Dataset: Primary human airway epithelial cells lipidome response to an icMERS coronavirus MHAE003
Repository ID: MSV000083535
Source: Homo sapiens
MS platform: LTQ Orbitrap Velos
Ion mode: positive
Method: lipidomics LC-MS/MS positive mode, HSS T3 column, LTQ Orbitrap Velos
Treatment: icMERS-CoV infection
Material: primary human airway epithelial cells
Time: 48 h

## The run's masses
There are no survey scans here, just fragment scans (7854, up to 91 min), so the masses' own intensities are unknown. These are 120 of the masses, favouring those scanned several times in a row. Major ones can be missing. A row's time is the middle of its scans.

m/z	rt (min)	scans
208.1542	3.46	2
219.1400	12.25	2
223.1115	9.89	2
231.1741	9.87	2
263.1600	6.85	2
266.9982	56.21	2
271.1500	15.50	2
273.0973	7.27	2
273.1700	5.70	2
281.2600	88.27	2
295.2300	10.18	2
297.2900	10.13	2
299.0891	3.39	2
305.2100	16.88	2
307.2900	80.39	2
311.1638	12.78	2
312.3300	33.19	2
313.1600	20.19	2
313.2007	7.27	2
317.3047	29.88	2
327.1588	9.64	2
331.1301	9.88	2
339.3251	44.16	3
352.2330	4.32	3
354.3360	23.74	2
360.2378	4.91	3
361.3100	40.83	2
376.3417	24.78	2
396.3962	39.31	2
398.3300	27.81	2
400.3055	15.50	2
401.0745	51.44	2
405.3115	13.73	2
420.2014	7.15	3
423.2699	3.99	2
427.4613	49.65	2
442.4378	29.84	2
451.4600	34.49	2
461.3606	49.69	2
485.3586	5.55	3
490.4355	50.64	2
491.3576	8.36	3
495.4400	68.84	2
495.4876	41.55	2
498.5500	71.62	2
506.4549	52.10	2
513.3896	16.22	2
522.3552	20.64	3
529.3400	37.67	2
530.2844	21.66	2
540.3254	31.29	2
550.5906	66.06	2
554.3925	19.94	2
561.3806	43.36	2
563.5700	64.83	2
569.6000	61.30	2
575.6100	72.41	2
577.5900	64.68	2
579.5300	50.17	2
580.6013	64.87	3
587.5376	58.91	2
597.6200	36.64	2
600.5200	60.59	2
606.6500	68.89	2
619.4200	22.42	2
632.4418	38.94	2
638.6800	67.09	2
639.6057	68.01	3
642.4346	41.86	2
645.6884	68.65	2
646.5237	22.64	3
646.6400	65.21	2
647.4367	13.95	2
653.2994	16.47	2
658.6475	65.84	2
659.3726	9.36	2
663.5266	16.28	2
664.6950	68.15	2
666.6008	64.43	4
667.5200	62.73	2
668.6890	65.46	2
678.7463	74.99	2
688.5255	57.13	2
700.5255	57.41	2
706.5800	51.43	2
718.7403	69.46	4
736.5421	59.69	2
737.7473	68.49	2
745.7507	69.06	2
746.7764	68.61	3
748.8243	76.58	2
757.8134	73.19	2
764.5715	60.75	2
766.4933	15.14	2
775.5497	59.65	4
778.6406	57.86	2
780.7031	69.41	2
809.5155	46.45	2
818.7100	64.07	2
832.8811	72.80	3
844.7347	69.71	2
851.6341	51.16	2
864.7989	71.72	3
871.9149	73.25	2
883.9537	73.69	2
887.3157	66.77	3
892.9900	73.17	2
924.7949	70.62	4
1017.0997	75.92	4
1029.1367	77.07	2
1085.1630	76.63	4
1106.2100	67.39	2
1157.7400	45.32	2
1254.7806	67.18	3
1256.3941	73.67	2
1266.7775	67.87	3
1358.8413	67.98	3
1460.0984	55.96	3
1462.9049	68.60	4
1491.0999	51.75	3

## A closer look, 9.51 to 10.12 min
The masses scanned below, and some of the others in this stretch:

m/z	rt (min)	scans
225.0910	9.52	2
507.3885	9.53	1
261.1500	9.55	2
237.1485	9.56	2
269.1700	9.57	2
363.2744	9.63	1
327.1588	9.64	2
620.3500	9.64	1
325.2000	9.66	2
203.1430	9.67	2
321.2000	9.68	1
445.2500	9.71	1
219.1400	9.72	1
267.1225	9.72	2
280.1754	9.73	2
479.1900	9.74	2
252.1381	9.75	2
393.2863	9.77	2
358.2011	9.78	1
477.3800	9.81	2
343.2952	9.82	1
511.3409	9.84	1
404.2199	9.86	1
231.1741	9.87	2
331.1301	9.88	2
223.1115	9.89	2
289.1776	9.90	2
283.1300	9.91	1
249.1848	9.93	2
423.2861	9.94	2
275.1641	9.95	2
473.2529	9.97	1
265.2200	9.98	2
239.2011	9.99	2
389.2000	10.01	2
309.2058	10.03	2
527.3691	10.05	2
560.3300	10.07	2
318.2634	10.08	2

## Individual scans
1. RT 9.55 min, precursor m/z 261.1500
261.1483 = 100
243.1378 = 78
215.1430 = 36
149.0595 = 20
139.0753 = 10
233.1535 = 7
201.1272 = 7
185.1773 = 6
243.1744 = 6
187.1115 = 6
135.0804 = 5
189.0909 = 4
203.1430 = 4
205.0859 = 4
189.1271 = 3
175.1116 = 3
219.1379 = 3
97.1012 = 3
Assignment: Likely calcium adduct ion: CaC13H23N3+.

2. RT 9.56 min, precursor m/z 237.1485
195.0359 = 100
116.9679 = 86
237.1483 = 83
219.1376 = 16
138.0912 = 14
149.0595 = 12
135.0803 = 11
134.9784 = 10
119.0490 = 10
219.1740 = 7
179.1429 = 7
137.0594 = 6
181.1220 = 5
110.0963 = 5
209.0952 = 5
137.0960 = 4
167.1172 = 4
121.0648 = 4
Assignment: Likely formula C14H20O3 ([M+H]+, ion C14H21O3+). Much of the strong signal is not assigned to this ion.

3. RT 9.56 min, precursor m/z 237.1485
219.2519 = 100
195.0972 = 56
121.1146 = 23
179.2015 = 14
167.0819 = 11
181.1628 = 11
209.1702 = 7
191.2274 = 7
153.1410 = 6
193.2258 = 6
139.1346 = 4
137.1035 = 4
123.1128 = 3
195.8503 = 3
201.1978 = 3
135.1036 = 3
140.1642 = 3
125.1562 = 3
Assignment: Best ion formula, uncertain: C14H21O3+. A better scan would help confirm this. Much of the strong signal is not assigned to this ion.

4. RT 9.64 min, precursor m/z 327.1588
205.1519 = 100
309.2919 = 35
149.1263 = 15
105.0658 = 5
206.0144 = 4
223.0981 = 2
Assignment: The ion is C20H23O4+. A better scan would help confirm this. Much of the strong signal is not assigned to this ion.

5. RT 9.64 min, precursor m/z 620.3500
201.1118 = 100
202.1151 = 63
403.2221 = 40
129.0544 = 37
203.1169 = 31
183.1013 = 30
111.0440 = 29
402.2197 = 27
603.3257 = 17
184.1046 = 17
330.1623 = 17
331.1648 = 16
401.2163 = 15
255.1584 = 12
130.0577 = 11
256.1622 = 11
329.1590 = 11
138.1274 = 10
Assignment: Precursor loses NH3 to 603.3257. By mass alone: 138.1274 C9H16N+. Candidate ion formulas, none certain: C30H51N3NaO9+, score 0.09. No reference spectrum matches.

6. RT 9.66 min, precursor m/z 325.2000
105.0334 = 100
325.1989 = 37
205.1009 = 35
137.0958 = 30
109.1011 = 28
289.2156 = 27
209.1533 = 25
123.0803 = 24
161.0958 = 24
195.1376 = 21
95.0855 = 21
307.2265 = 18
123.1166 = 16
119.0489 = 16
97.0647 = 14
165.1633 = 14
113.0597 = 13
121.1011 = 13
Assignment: Best ion formula, uncertain: C18H29O5+.
Peak formulas, by exact mass:
  m/z 95.0855 C7H11+
  m/z 97.0647 C6H9O+
  m/z 105.0334 C7H5O+
  m/z 109.1011 C8H13+
  m/z 113.0597 C6H9O2+
  m/z 119.0489 C8H7O+
  m/z 121.1011 C9H13+
  m/z 123.0803 C8H11O+
  m/z 123.1166 C9H15+
  m/z 137.0958 C9H13O+ (C9H16O4 lost)
  m/z 161.0958 C11H13O+ (C7H16O4 lost)
  m/z 165.1633 C12H21+ (C6H8O5 lost)
  m/z 195.1376 C12H19O2+ (C6H10O3 lost)
  m/z 209.1533 C13H21O2+ (C5H8O3 lost)
  m/z 325.1989 C18H29O5+ (precursor)

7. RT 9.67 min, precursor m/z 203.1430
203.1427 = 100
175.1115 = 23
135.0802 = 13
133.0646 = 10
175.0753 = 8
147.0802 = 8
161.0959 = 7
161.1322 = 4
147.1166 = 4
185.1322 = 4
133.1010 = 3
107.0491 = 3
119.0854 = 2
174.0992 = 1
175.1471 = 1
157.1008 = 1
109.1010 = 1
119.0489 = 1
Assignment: The ion is C14H19O+.
Peak formulas, by exact mass:
  m/z 107.0491 C7H7O+ (C7H12 lost)
  m/z 109.1010 C8H13+ (C6H6O lost)
  m/z 119.0489 C8H7O+ (C6H12 lost)
  m/z 119.0854 C9H11+ (C5H8O lost)
  m/z 133.0646 C9H9O+ (C5H10 lost)
  m/z 133.1010 C10H13+ (C4H6O lost)
  m/z 135.0802 C9H11O+ (C5H8 lost)
  m/z 147.0802 C10H11O+ (C4H8 lost)
  m/z 147.1166 C11H15+ (C3H4O lost)
  m/z 157.1008 C12H13+ (C2H6O lost)
  m/z 161.0959 C11H13O+ (C3H6 lost)
  m/z 161.1322 C12H17+ (C2H2O lost)
  m/z 175.1115 C12H15O+ (C2H4 lost)
  m/z 175.1471 C13H19+ (CO lost)
  m/z 185.1322 C14H17+ (H2O lost)
  m/z 203.1427 C14H19O+ (precursor)

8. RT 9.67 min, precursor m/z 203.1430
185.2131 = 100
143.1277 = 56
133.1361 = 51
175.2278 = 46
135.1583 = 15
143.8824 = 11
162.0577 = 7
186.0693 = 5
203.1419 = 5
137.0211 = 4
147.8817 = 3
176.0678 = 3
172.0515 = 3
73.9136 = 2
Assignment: The ion is C14H19O+. A better scan would help confirm this. Much of the strong signal is not assigned to this ion.

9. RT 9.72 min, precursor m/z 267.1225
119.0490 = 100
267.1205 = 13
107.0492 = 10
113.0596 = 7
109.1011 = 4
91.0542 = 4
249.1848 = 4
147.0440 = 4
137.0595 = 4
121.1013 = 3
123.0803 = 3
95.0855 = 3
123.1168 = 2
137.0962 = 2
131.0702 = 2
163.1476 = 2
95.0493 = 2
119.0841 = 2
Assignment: Likely formula C14H18O5 ([M+H]+, ion C14H19O5+).
Peak formulas, by exact mass:
  m/z 91.0542 C7H7+ (C7H12O5 lost)
  m/z 107.0492 C7H7O+ (C7H12O4 lost)
  m/z 109.1011 C8H13+ (C6H6O5 lost)
  m/z 113.0596 C6H9O2+ (C8H10O3 lost)
  m/z 119.0490 C8H7O+ (C6H12O4 lost)
  m/z 267.1205 C14H19O5+ (precursor)

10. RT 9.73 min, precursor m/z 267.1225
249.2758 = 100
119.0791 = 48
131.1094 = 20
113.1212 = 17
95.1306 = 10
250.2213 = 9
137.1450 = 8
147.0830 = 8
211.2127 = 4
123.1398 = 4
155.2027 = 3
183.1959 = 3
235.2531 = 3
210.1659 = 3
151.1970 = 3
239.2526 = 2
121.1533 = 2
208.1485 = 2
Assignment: Best ion formula, uncertain: C14H19O5+. A better scan would help confirm this. Much of the strong signal is not assigned to this ion.

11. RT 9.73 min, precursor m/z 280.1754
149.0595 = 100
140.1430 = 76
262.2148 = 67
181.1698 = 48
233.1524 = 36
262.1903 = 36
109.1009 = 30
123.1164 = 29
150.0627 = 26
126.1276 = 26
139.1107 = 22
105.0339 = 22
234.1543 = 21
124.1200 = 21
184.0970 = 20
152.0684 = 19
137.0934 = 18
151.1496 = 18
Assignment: By mass alone: 140.1430 C9H18N+, 126.1276 C8H16N+. No confident formula. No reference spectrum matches.

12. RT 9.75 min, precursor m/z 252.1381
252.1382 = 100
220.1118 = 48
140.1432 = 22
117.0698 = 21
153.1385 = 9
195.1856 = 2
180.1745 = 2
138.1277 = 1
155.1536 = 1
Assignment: Precursor loses CH4O to 220.1118. By mass alone: 117.0698 C9H9+. No confident formula. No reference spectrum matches.

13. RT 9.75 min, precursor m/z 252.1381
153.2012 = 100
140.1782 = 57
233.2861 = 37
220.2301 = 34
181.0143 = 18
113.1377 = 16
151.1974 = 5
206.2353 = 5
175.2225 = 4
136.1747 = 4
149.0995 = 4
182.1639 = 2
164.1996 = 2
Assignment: The ion is C17H18NO+. A better scan would help confirm this. Much of the strong signal is not assigned to this ion.

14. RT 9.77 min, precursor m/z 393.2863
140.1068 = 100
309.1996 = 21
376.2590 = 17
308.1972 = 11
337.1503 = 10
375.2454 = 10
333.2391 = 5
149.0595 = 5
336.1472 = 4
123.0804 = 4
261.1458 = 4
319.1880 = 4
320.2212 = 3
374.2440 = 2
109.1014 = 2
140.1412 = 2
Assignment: Best ion formula, uncertain: C21H37N4O3+. A better scan would help confirm this.
Peak formulas, by exact mass:
  m/z 140.1068 C8H14NO+
  m/z 149.0595 C9H9O2+
  m/z 308.1972 C16H26N3O3+ (C5H11N lost)
  m/z 376.2590 C21H34N3O3+ (NH3 lost)

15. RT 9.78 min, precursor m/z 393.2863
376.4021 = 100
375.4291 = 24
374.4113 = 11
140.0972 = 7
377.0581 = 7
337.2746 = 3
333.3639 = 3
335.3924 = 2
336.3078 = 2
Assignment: Best ion formula, uncertain: C21H37N4O3+. A better scan would help confirm this. Much of the strong signal is not assigned to this ion.

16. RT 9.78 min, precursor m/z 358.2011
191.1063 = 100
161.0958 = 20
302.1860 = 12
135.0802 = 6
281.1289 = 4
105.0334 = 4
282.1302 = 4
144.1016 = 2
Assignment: [M+NH4]+ of C21H24O4, probably Bisphenol A diglycidyl ether, CC(C)(c1ccc(OCC2CO2)cc1)c1ccc(OCC2CO2)cc1.
Ranked candidates for C21H24O4 [M+NH4]+:
  Bisphenol A diglycidyl ether, CC(C)(c1ccc(OCC2CO2)cc1)c1ccc(OCC2CO2)cc1 88%
  none of these 12%
Peak formulas, by exact mass:
  m/z 105.0334 C7H5O+
  m/z 135.0802 C9H11O+
  m/z 161.0958 C11H13O+ (C10H15NO3 lost)
  m/z 191.1063 C12H15O2+ (C9H13NO2 lost)
  m/z 302.1860 C19H26O3+•

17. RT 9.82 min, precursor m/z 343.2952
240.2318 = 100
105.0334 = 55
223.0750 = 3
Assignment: Best ion formula, uncertain: C19H39N2O3+. Class: Carboxylic acids and derivatives.
Peak formulas, by exact mass:
  m/z 105.0334 C7H5O+
  m/z 240.2318 C15H30NO+ (C4H9NO2 lost)

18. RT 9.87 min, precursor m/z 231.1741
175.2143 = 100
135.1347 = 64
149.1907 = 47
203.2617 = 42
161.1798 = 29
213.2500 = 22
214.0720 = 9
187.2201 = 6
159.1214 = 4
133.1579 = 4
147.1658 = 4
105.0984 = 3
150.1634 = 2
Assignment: The ion is C16H23O+. A better scan would help confirm this. Much of the strong signal is not assigned to this ion.

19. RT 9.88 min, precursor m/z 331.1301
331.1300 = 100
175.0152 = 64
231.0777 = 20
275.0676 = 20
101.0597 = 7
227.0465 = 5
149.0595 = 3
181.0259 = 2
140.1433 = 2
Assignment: Best ion formula, uncertain: C15H24O6P+.
Ranked candidates for C15H23O6P [M+H]+:
  CCCCOP(=O)(OCC1(CO)COC1)Oc1ccccc1 (in silico) 15%
  none of these 85%
Peak formulas, by exact mass:
  m/z 101.0597 C5H9O2+
  m/z 149.0595 C9H9O2+ (C6H15O4P lost)
  m/z 175.0152 C6H8O4P+ (C9H16O2 lost)
  m/z 227.0465 C10H12O4P+ (C5H12O2 lost)
  m/z 231.0777 C10H16O4P+ (C5H8O2 lost)
  m/z 275.0676 C11H16O6P+ (C4H8 lost)
  m/z 331.1300 C15H24O6P+ (precursor)

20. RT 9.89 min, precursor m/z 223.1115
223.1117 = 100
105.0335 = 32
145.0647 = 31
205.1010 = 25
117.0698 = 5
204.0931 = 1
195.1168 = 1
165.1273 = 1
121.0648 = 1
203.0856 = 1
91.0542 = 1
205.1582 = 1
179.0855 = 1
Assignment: Likely formula C16H14O ([M+H]+, ion C16H15O+).
Ranked candidates for C16H14O [M+H]+:
  Dypnone, CC(=CC(=O)c1ccccc1)c1ccccc1 27%
  2-methyl-1,3-diphenylprop-2-en-1-one, CC(=Cc1ccccc1)C(=O)c1ccccc1 4%
  none of these 69%
Peak formulas, by exact mass:
  m/z 105.0335 C7H5O+ (C9H10 lost)
  m/z 117.0698 C9H9+ (C7H6O lost)
  m/z 145.0647 C10H9O+ (C6H6 lost)
  m/z 205.1010 C16H13+ (H2O lost)
  m/z 223.1117 C16H15O+ (precursor)

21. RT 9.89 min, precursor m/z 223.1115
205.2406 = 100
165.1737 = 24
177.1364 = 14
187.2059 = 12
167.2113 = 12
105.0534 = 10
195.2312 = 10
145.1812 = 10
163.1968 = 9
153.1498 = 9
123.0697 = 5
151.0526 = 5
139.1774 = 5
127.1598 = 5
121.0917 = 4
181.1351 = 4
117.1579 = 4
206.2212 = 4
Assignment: The ion is C16H15O+. A better scan would help confirm this. Much of the strong signal is not assigned to this ion.

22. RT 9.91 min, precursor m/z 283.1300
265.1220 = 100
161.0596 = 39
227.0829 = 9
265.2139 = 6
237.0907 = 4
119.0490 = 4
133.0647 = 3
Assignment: Best ion formula, uncertain: C18H19O3+. A better scan would help confirm this.
Peak formulas, by exact mass:
  m/z 161.0596 C10H9O2+ (C8H10O lost)
  m/z 237.0907 C16H13O2+ (C2H6O lost)
  m/z 265.1220 C18H17O2+ (H2O lost)

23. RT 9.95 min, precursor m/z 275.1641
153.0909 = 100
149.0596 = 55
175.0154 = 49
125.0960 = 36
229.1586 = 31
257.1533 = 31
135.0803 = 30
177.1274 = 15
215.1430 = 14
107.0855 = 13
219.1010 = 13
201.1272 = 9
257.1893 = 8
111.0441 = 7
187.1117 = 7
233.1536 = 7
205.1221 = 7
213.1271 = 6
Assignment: Precursor loses H2O to 257.1533, CH2O2 to 229.1586, C4H8 to 219.1010, C2H4O2 to 215.1430. By mass alone: 107.0855 C8H11+. No confident formula. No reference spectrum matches.

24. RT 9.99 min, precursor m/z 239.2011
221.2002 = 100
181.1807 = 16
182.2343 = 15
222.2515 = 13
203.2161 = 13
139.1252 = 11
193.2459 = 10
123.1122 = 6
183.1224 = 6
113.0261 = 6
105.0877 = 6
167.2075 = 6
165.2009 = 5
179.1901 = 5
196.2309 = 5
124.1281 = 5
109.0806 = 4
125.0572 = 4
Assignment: Best ion formula, uncertain: C15H27O2+. A better scan would help confirm this. Much of the strong signal is not assigned to this ion.

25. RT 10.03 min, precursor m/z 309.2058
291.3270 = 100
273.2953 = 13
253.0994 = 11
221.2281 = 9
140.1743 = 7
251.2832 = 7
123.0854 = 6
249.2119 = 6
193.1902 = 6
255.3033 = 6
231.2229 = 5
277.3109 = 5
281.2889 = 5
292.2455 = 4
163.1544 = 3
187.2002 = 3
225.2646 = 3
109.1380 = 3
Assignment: Best ion formula, uncertain: C18H29O4+. A better scan would help confirm this. Much of the strong signal is not assigned to this ion.

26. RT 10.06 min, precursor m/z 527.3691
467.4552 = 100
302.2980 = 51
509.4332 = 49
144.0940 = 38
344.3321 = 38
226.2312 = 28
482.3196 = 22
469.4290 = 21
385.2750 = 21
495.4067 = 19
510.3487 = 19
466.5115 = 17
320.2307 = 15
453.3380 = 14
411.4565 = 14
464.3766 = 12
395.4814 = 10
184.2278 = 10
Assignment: The ion is C28H51N2O7+. A better scan would help confirm this.

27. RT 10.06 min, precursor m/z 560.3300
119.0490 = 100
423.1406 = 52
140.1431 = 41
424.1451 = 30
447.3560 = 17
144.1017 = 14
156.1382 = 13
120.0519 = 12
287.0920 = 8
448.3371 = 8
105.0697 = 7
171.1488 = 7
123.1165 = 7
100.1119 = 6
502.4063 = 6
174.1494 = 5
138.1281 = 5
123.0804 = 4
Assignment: By mass alone: 140.1431 C9H18N+, 123.1165 C9H15+, 105.0697 C8H9+, 100.1119 C6H14N+. No confident formula. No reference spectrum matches.

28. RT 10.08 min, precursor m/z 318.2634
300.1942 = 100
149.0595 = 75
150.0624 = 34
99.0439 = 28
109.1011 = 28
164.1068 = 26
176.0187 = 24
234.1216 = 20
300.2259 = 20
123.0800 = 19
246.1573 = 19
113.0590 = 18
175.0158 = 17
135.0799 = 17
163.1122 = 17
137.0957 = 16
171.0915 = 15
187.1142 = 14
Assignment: By mass alone: 109.1011 C8H13+. No confident formula. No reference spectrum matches.

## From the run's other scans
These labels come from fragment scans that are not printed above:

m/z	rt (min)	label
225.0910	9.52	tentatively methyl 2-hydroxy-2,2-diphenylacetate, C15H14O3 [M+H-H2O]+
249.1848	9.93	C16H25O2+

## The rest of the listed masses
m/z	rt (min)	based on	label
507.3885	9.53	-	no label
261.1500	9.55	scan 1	probably a calcium adduct ion
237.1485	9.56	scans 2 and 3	probably C14H20O3 [M+H]+ (the spectrum may be mixed)
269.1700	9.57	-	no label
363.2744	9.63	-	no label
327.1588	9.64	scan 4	probably C20H23O4+ (the spectrum may be mixed)
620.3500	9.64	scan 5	no label
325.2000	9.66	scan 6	tentatively C18H29O5+
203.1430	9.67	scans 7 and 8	C14H19O+
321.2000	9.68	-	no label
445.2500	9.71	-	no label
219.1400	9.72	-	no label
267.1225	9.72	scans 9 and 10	probably C14H18O5 [M+H]+
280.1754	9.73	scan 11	no label
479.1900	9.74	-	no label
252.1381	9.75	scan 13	probably C17H18NO+ (the spectrum may be mixed)
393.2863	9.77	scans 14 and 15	tentatively C21H37N4O3+
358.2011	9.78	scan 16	likely Bisphenol A diglycidyl ether, C21H24O4 [M+NH4]+, usually a lab contaminant
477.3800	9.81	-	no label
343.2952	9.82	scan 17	tentatively C19H39N2O3+
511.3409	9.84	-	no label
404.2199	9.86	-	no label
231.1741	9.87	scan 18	probably C16H23O+ (the spectrum may be mixed)
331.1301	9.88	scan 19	tentatively C15H24O6P+
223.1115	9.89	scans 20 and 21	probably C16H14O [M+H]+
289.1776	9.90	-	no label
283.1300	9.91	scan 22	tentatively C18H19O3+
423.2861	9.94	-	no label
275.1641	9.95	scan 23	no label
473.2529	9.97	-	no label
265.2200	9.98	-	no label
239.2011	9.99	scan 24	tentatively C15H27O2+ (the spectrum may be mixed)
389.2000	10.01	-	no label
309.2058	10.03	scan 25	tentatively C18H29O4+ (the spectrum may be mixed)
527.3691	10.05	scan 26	probably C28H51N2O7+
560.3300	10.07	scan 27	no label
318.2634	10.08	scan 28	no label